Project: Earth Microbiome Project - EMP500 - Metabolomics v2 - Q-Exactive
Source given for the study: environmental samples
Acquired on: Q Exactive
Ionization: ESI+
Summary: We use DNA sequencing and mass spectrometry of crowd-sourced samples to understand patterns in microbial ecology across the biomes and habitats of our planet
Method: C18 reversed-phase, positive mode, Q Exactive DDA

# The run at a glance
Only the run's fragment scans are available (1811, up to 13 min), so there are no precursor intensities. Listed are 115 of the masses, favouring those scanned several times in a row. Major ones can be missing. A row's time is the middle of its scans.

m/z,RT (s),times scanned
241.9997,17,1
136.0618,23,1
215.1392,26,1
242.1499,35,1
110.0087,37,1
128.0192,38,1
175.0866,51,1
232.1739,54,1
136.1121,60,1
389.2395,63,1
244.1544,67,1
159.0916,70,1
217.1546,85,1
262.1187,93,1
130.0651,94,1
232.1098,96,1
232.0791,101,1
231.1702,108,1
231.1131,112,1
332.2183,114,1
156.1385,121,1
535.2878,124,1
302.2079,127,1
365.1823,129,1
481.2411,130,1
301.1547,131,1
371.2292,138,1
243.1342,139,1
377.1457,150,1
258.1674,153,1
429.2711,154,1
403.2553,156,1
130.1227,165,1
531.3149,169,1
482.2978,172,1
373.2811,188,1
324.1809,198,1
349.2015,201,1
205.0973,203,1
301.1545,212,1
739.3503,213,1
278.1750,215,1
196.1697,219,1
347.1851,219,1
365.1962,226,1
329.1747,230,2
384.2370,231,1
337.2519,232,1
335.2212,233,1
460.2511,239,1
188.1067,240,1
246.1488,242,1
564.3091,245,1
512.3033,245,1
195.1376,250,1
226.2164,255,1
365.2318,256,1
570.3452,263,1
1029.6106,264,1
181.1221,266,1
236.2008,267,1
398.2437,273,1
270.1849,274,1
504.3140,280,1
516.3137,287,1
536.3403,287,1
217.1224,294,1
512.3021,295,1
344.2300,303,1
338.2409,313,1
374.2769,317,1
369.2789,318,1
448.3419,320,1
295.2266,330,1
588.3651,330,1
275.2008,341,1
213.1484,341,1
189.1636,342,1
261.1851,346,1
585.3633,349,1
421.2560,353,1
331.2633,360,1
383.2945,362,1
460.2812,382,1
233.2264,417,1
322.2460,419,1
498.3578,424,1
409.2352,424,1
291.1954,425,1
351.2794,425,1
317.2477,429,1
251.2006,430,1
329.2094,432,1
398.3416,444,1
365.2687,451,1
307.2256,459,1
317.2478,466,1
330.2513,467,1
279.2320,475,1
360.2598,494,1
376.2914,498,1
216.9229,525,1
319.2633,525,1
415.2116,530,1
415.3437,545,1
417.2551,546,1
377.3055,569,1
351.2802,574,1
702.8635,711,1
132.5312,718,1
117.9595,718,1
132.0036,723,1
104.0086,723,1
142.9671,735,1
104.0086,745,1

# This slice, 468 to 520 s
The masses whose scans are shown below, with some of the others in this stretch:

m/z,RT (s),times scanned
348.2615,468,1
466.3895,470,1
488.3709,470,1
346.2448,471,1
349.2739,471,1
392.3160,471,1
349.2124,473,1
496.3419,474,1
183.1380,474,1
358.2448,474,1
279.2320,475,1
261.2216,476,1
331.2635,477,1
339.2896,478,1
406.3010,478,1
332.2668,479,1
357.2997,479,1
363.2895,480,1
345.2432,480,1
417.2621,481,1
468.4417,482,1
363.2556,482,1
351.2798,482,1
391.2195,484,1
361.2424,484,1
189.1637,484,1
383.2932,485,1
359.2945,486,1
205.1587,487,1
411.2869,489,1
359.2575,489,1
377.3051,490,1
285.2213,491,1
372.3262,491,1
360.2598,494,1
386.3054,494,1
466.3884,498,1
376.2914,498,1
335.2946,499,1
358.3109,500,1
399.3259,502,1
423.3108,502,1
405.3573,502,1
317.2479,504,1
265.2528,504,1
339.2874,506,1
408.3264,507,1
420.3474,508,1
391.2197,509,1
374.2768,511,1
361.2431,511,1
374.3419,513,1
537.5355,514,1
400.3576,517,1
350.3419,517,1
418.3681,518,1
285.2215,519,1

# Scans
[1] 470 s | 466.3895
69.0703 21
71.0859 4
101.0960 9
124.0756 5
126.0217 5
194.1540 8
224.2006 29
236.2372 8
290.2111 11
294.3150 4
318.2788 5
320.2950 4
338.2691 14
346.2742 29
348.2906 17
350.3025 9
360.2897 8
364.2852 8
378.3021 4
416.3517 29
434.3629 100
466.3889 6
Ion C28H52NO4+, likely [M+H]+ of C28H51NO4; structure open.
Peaks: 69.0703: C5H9+ | 101.0960: C6H13O+ | 124.0756: C7H10NO+ | 194.1540: C12H20NO+ | 224.2006: C14H26NO+ | 236.2372: C16H30N+ | 318.2788: C21H36NO+ | 338.2691: C20H36NO3+ | 348.2906: C22H38NO2+ | 364.2852: C22H38NO3+ | 416.3517: C27H46NO2+ | 434.3629: C27H48NO3+ (loss of CH4O) | 466.3889: C28H52NO4+ precursor

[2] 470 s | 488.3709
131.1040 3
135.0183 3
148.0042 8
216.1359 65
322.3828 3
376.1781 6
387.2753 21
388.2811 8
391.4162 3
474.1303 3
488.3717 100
Elutes with scan 1, and the two masses fit one molecule, C28H51NO4, as [M+H]+ there and [M+Na]+ here. The ion is then C28H51NNaO4+.
Peaks: 216.1359: C12H19NNaO+ | 387.2753: C22H38NNaO3+• | 488.3717: C28H51NNaO4+ precursor

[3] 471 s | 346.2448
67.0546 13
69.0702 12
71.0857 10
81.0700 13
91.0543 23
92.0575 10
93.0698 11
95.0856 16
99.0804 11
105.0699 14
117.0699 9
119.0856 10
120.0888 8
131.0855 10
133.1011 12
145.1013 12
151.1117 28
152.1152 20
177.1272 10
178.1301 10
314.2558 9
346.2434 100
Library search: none. Formula: undetermined. Fragments with one fitting formula: 151.1117 C10H15O+, 119.0856 C9H11+, 117.0699 C9H9+, 105.0699 C8H9+, 99.0804 C6H11O+, 95.0856 C7H11+, 93.0698 C7H9+, 91.0543 C7H7+, 81.0700 C6H9+, 71.0857 C5H11+, 69.0702 C5H9+, 67.0546 C5H7+.

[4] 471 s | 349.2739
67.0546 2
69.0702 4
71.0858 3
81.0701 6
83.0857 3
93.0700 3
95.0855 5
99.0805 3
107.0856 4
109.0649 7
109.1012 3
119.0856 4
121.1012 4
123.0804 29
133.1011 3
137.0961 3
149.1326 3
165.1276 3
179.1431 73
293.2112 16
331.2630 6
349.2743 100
[M+H]+ of C22H36O3; a weak lead is 12,15-Epoxy-13,14-dimethyleicosa-10,12,14-trienoic acid, CCCCCc1oc(C=CCCCCCCCCC(=O)O)c(C)c1C or something close to it. Likely class: Fatty Acyls.
Peaks: 69.0702: C5H9+ | 71.0858: C5H11+ | 81.0701: C6H9+ | 83.0857: C6H11+ | 93.0700: C7H9+ | 95.0855: C7H11+ | 107.0856: C8H11+ | 109.0649: C7H9O+ | 109.1012: C8H13+ | 119.0856: C9H11+ | 121.1012: C9H13+ | 123.0804: C8H11O+ | 149.1326: C11H17+ | 165.1276: C11H17O+ | 179.1431: C12H19O+ | 293.2112: C18H29O3+ (loss of C4H8) | 331.2630: C22H35O2+ (loss of H2O) | 349.2743: C22H37O3+ precursor

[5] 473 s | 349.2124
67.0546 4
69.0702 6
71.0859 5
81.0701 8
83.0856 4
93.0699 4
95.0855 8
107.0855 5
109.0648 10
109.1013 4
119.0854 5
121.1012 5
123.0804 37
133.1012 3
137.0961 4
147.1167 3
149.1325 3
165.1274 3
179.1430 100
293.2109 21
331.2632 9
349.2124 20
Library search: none. Formula: undetermined. Fragments with one fitting formula: 123.0804 C8H11O+, 109.0648 C7H9O+, 107.0855 C8H11+, 95.0855 C7H11+, 81.0701 C6H9+, 69.0702 C5H9+.

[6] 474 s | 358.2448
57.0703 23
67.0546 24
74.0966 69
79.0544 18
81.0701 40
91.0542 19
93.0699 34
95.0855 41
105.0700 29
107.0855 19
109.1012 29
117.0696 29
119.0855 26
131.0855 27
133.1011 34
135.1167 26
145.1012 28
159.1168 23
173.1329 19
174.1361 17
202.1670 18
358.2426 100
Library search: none. Formula: undetermined. Fragments with one fitting formula: 159.1168 C12H15+, 135.1167 C10H15+, 119.0855 C9H11+, 117.0696 C9H9+, 109.1012 C8H13+, 107.0855 C8H11+, 105.0700 C8H9+, 95.0855 C7H11+, 93.0699 C7H9+, 91.0542 C7H7+, 81.0701 C6H9+, 79.0544 C6H7+, 74.0966 C4H12N+, 67.0546 C5H7+, 57.0703 C4H9+.

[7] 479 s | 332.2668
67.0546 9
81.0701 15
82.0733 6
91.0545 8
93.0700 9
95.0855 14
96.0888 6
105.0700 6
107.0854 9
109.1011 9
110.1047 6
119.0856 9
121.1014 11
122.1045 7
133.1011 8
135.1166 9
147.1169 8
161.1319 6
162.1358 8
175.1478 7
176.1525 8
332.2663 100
Composition C22H35O2+; not identified further. What was isolated is the M+1 isotope of that ion.

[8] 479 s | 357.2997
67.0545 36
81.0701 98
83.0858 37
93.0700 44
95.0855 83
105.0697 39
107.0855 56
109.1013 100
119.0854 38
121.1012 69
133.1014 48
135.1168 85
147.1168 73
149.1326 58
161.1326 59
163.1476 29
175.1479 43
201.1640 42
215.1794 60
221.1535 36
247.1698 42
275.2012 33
Ion C21H41O4+, likely [M+H]+ of C21H40O4; structure open.
Candidates for C21H40O4 [M+H]+, with the chance of each: 3-dodecanoyloxynonanoic acid, CCCCCCCCCCCC(=O)OC(CCCCCC)CC(=O)O, p=0.06 | 3-hydroxy decanoic acid-C11:0, CCCCCCCCCCC(=O)OC(CCCCCCC)CC(=O)O, p=0.05 | none of these, p=0.89
Peaks: 67.0545: C5H7+ | 81.0701: C6H9+ | 83.0858: C6H11+ | 93.0700: C7H9+ | 95.0855: C7H11+ | 105.0697: C8H9+ | 107.0855: C8H11+ | 109.1013: C8H13+ | 119.0854: C9H11+ | 121.1012: C9H13+ | 135.1168: C10H15+ | 147.1168: C11H15+ | 149.1326: C11H17+ | 161.1326: C12H17+ | 163.1476: C12H19+ | 175.1479: C13H19+

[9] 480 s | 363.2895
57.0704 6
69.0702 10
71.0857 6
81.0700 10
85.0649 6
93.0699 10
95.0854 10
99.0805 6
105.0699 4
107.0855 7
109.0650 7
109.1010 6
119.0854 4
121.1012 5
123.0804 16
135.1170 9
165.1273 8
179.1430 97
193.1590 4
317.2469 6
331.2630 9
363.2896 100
[M+H]+ of C23H38O3; a weak lead is methyl 11-(3,4-dimethyl-5-pentylfuran-2-yl)undec-10-enoate, CCCCCc1oc(C=CCCCCCCCCC(=O)OC)c(C)c1C or something close to it.
Peaks: 57.0704: C4H9+ | 69.0702: C5H9+ | 71.0857: C5H11+ | 81.0700: C6H9+ | 85.0649: C5H9O+ | 93.0699: C7H9+ | 95.0854: C7H11+ | 99.0805: C6H11O+ | 105.0699: C8H9+ | 107.0855: C8H11+ | 109.0650: C7H9O+ | 109.1010: C8H13+ | 119.0854: C9H11+ | 121.1012: C9H13+ | 123.0804: C8H11O+ | 135.1170: C10H15+ | 165.1273: C11H17O+ | 179.1430: C12H19O+ | 193.1590: C13H21O+ | 317.2469: C21H33O2+ (loss of C2H6O) | 331.2630: C22H35O2+ (loss of CH4O) | 363.2896: C23H39O3+ precursor

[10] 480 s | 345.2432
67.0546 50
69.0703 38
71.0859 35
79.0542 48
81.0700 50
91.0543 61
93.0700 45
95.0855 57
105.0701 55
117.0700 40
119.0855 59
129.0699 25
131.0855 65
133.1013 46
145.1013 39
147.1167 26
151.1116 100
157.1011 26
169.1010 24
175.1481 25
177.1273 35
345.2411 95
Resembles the [M+H-H2O]+ spectrum of FA 20:4;O (m/z 303.2319); the precursor differs by +C2H2O. Ion formula C22H33O3+. The scaffold is a hypothesis.
Peaks: 67.0546: C5H7+ | 69.0703: C5H9+ | 71.0859: C5H11+ | 79.0542: C6H7+ | 81.0700: C6H9+ | 91.0543: C7H7+ | 93.0700: C7H9+ | 95.0855: C7H11+ | 105.0701: C8H9+ | 117.0700: C9H9+ | 119.0855: C9H11+ | 129.0699: C10H9+ | 147.1167: C11H15+ | 151.1116: C10H15O+ | 157.1011: C12H13+ | 175.1481: C13H19+ | 177.1273: C12H17O+ | 345.2411: C22H33O3+ precursor

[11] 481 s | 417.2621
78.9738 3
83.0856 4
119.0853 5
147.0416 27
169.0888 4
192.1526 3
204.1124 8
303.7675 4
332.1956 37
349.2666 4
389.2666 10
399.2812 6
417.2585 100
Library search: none. Formula: undetermined. Precursor loses CO to 389.2666. Fragments with one fitting formula: 119.0853 C9H11+, 83.0856 C6H11+.

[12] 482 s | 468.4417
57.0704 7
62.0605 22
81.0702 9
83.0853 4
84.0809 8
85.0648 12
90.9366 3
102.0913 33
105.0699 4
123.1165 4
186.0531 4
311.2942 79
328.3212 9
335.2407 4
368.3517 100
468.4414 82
Likely CCCCCCCCCCCCCCCCCC(=O)OCCN1C(C)(C)CC(O)CC1(C)C or a close isomer (C29H57NO3, [M+H]+). Likely class: Fatty Acyls.
Peaks: 57.0704: C4H9+ | 62.0605: C2H8NO+ | 81.0702: C6H9+ | 83.0853: C6H11+ | 84.0809: C5H10N+ | 85.0648: C5H9O+ | 102.0913: C5H12NO+ | 123.1165: C9H15+ | 311.2942: C20H39O2+ | 328.3212: C20H42NO2+ | 368.3517: C23H46NO2+ | 468.4414: C29H58NO3+ precursor

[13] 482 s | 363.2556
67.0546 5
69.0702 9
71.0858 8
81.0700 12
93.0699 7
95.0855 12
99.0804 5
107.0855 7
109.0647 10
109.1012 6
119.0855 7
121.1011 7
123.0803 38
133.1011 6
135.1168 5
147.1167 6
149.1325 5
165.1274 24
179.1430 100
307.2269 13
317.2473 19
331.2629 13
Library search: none. Formula: undetermined. Fragments with one fitting formula: 149.1325 C11H17+, 147.1167 C11H15+, 135.1168 C10H15+, 123.0803 C8H11O+, 121.1011 C9H13+, 119.0855 C9H11+, 109.1012 C8H13+, 109.0647 C7H9O+, 107.0855 C8H11+, 99.0804 C6H11O+, 95.0855 C7H11+, 93.0699 C7H9+, 81.0700 C6H9+, 71.0858 C5H11+, 69.0702 C5H9+, 67.0546 C5H7+.

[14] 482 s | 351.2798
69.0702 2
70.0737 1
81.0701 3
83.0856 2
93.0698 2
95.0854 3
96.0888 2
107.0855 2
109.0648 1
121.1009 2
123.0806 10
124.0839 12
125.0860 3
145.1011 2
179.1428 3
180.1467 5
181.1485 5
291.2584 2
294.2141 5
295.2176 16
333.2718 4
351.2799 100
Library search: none. Formula: undetermined. Precursor loses C4H8 to 295.2176, C2H4O2 to 291.2584. Fragments with one fitting formula: 123.0806 C8H11O+, 121.1009 C9H13+, 109.0648 C7H9O+, 107.0855 C8H11+, 95.0854 C7H11+, 93.0698 C7H9+, 83.0856 C6H11+, 81.0701 C6H9+, 69.0702 C5H9+.

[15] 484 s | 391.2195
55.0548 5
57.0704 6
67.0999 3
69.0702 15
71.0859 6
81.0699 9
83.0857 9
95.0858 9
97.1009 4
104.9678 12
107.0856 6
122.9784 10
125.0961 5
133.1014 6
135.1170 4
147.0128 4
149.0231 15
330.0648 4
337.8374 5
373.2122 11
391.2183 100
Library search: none. Formula: undetermined. Fragments with one fitting formula: 135.1170 C10H15+, 125.0961 C8H13O+, 107.0856 C8H11+, 97.1009 C7H13+, 95.0858 C7H11+, 83.0857 C6H11+, 81.0699 C6H9+, 71.0859 C5H11+, 69.0702 C5H9+, 57.0704 C4H9+.

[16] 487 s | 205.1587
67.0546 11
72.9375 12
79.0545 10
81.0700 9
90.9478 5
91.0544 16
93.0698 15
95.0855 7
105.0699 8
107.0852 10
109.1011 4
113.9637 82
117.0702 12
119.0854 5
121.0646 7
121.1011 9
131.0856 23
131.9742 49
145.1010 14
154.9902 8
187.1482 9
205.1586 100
Composition C14H21O+; not identified further.

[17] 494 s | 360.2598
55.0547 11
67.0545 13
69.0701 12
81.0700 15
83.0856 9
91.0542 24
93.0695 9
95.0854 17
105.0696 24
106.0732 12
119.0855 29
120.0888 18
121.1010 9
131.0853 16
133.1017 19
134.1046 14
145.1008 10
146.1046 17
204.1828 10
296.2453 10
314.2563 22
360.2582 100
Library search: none. Formula: undetermined. Fragments with one fitting formula: 121.1010 C9H13+, 119.0855 C9H11+, 105.0696 C8H9+, 95.0854 C7H11+, 93.0695 C7H9+, 91.0542 C7H7+, 83.0856 C6H11+, 81.0700 C6H9+, 69.0701 C5H9+, 67.0545 C5H7+, 55.0547 C4H7+.

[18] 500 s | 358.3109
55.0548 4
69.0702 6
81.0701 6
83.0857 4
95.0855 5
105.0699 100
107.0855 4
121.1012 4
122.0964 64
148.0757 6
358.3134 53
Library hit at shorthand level: FA 16:1 amide of phenethylamine | C24H39NO | [M+H]+. The chain is known only by its carbons and double bonds.
Peaks: 81.0701: C6H9+ | 83.0857: C6H11+ | 95.0855: C7H11+ | 105.0699: C8H9+ | 107.0855: C8H11+ | 121.1012: C9H13+ | 122.0964: C8H12N+ | 148.0757: C9H10NO+ | 358.3134: C24H40NO+ precursor

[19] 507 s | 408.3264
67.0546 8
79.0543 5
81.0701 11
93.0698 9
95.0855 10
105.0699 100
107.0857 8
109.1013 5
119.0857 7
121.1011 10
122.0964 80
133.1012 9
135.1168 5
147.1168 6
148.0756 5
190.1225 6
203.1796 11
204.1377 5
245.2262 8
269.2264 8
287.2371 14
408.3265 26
Ion C28H42NO+, likely [M+H]+ of C28H41NO; structure open. Likely class: Fatty Acyls.
Peaks: 67.0546: C5H7+ | 79.0543: C6H7+ | 81.0701: C6H9+ | 93.0698: C7H9+ | 95.0855: C7H11+ | 105.0699: C8H9+ | 107.0857: C8H11+ | 109.1013: C8H13+ | 119.0857: C9H11+ | 121.1011: C9H13+ | 122.0964: C8H12N+ | 135.1168: C10H15+ | 147.1168: C11H15+ | 148.0756: C9H10NO+ | 190.1225: C12H16NO+ | 203.1796: C15H23+ | 204.1377: C13H18NO+ | 245.2262: C18H29+ | 269.2264: C20H29+ | 287.2371: C20H31O+ | 408.3265: C28H42NO+ precursor

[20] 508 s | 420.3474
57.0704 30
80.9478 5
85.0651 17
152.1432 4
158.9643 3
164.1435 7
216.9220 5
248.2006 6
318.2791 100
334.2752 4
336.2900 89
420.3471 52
Ion C26H46NO3+, likely [M+H]+ of C26H45NO3; structure open.
Peaks: 57.0704: C4H9+ | 85.0651: C5H9O+ | 164.1435: C11H18N+ | 248.2006: C16H26NO+ | 318.2791: C21H36NO+ | 336.2900: C21H38NO2+ (loss of C5H8O) | 420.3471: C26H46NO3+ precursor

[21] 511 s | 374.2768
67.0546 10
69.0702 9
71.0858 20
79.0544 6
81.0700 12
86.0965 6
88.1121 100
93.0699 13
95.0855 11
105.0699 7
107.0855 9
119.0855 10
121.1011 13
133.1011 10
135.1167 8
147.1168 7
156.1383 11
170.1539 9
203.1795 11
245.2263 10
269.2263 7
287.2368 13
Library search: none. Formula: undetermined. Fragments with one fitting formula: 170.1539 C10H20NO+, 156.1383 C9H18NO+, 147.1168 C11H15+, 135.1167 C10H15+, 121.1011 C9H13+, 119.0855 C9H11+, 107.0855 C8H11+, 105.0699 C8H9+, 95.0855 C7H11+, 93.0699 C7H9+, 88.1121 C5H14N+, 86.0965 C5H12N+, 81.0700 C6H9+, 79.0544 C6H7+, 71.0858 C5H11+, 69.0702 C5H9+, 67.0546 C5H7+.

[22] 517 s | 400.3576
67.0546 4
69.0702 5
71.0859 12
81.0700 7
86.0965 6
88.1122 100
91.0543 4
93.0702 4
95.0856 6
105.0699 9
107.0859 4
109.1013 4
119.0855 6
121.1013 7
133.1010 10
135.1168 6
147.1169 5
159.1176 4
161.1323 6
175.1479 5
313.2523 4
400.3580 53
Tentative: *NCCCCC with * = one 22:5 acyl chain (C27H45NO, [M+H]+). Double-bond position and branching are not determined.
Peaks: 67.0546: C5H7+ | 69.0702: C5H9+ | 71.0859: C5H11+ | 81.0700: C6H9+ | 86.0965: C5H12N+ | 88.1122: C5H14N+ | 91.0543: C7H7+ | 93.0702: C7H9+ | 95.0856: C7H11+ | 105.0699: C8H9+ | 107.0859: C8H11+ | 109.1013: C8H13+ | 119.0855: C9H11+ | 121.1013: C9H13+ | 135.1168: C10H15+ | 147.1169: C11H15+ | 159.1176: C12H15+ | 161.1323: C12H17+ | 175.1479: C13H19+ | 400.3580: C27H46NO+ precursor

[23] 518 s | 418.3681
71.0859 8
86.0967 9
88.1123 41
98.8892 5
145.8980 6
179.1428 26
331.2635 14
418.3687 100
Composition C27H48NO2+; not identified further.
Peaks: 71.0859: C5H11+ | 86.0967: C5H12N+ | 88.1123: C5H14N+ | 179.1428: C12H19O+ | 331.2635: C22H35O2+ (loss of C5H13N) | 418.3687: C27H48NO2+ precursor

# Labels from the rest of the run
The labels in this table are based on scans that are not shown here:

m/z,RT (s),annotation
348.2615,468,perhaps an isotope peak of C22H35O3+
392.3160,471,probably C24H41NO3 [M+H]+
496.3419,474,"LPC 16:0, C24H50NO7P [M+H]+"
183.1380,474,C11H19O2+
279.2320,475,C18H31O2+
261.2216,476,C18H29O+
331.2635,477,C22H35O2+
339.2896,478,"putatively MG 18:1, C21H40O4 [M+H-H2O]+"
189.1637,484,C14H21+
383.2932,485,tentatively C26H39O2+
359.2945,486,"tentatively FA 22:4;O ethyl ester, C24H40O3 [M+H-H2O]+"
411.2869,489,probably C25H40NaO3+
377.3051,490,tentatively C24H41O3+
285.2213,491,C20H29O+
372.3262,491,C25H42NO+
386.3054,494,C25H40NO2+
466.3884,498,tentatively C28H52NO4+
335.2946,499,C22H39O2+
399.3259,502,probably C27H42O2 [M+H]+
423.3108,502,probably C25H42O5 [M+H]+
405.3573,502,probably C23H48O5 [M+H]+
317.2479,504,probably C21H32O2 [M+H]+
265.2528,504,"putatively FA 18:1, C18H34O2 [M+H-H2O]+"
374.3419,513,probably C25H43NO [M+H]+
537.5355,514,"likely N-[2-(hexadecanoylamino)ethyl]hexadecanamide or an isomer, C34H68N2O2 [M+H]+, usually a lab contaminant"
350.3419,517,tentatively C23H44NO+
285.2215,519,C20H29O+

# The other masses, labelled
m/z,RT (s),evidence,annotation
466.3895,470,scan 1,probably C28H51NO4 [M+H]+
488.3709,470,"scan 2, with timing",probably [M+Na]+ of the molecule that gives 466.3895 (C28H51NO4)
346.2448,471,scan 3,no label
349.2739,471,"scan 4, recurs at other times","tentatively 12,15-Epoxy-13,14-dimethyleicosa-10,12,14-trienoic acid or an isomer, C22H36O3 [M+H]+ (perhaps background, or a peak's tail)"
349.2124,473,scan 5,no label
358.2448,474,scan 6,no label
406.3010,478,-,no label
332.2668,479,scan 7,perhaps an isotope peak of C22H35O2+
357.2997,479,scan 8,probably C21H40O4 [M+H]+
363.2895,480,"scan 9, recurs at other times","tentatively methyl 11-(3,4-dimethyl-5-pentylfuran-2-yl)undec-10-enoate or an isomer, C23H38O3 [M+H]+ (perhaps background, or a peak's tail)"
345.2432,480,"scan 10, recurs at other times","C22H33O3+ (perhaps background, or a peak's tail)"
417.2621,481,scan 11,no label
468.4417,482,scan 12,"likely CCCCCCCCCCCCCCCCCC(=O)OCCN1C(C)(C)CC(O)CC1(C)C or an isomer, C29H57NO3 [M+H]+, usually a lab contaminant"
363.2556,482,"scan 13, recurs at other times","no label (perhaps background, or a peak's tail)"
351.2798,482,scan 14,no label
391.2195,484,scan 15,no label
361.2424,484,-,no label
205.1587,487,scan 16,probably C14H21O+
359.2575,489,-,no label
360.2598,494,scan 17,no label
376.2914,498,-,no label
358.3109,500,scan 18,"putatively FA 16:1 amide of phenethylamine, C24H39NO [M+H]+"
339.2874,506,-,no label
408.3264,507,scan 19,probably C28H41NO [M+H]+
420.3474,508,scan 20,probably C26H45NO3 [M+H]+
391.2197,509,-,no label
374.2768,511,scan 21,no label
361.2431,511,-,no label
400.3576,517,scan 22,probably C27H45NO [M+H]+
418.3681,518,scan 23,C27H48NO2+

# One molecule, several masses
- At 470 s, 2 masses probably come from one molecule, C28H51NO4: 466.3895 [M+H]+ and 488.3709 [M+Na]+.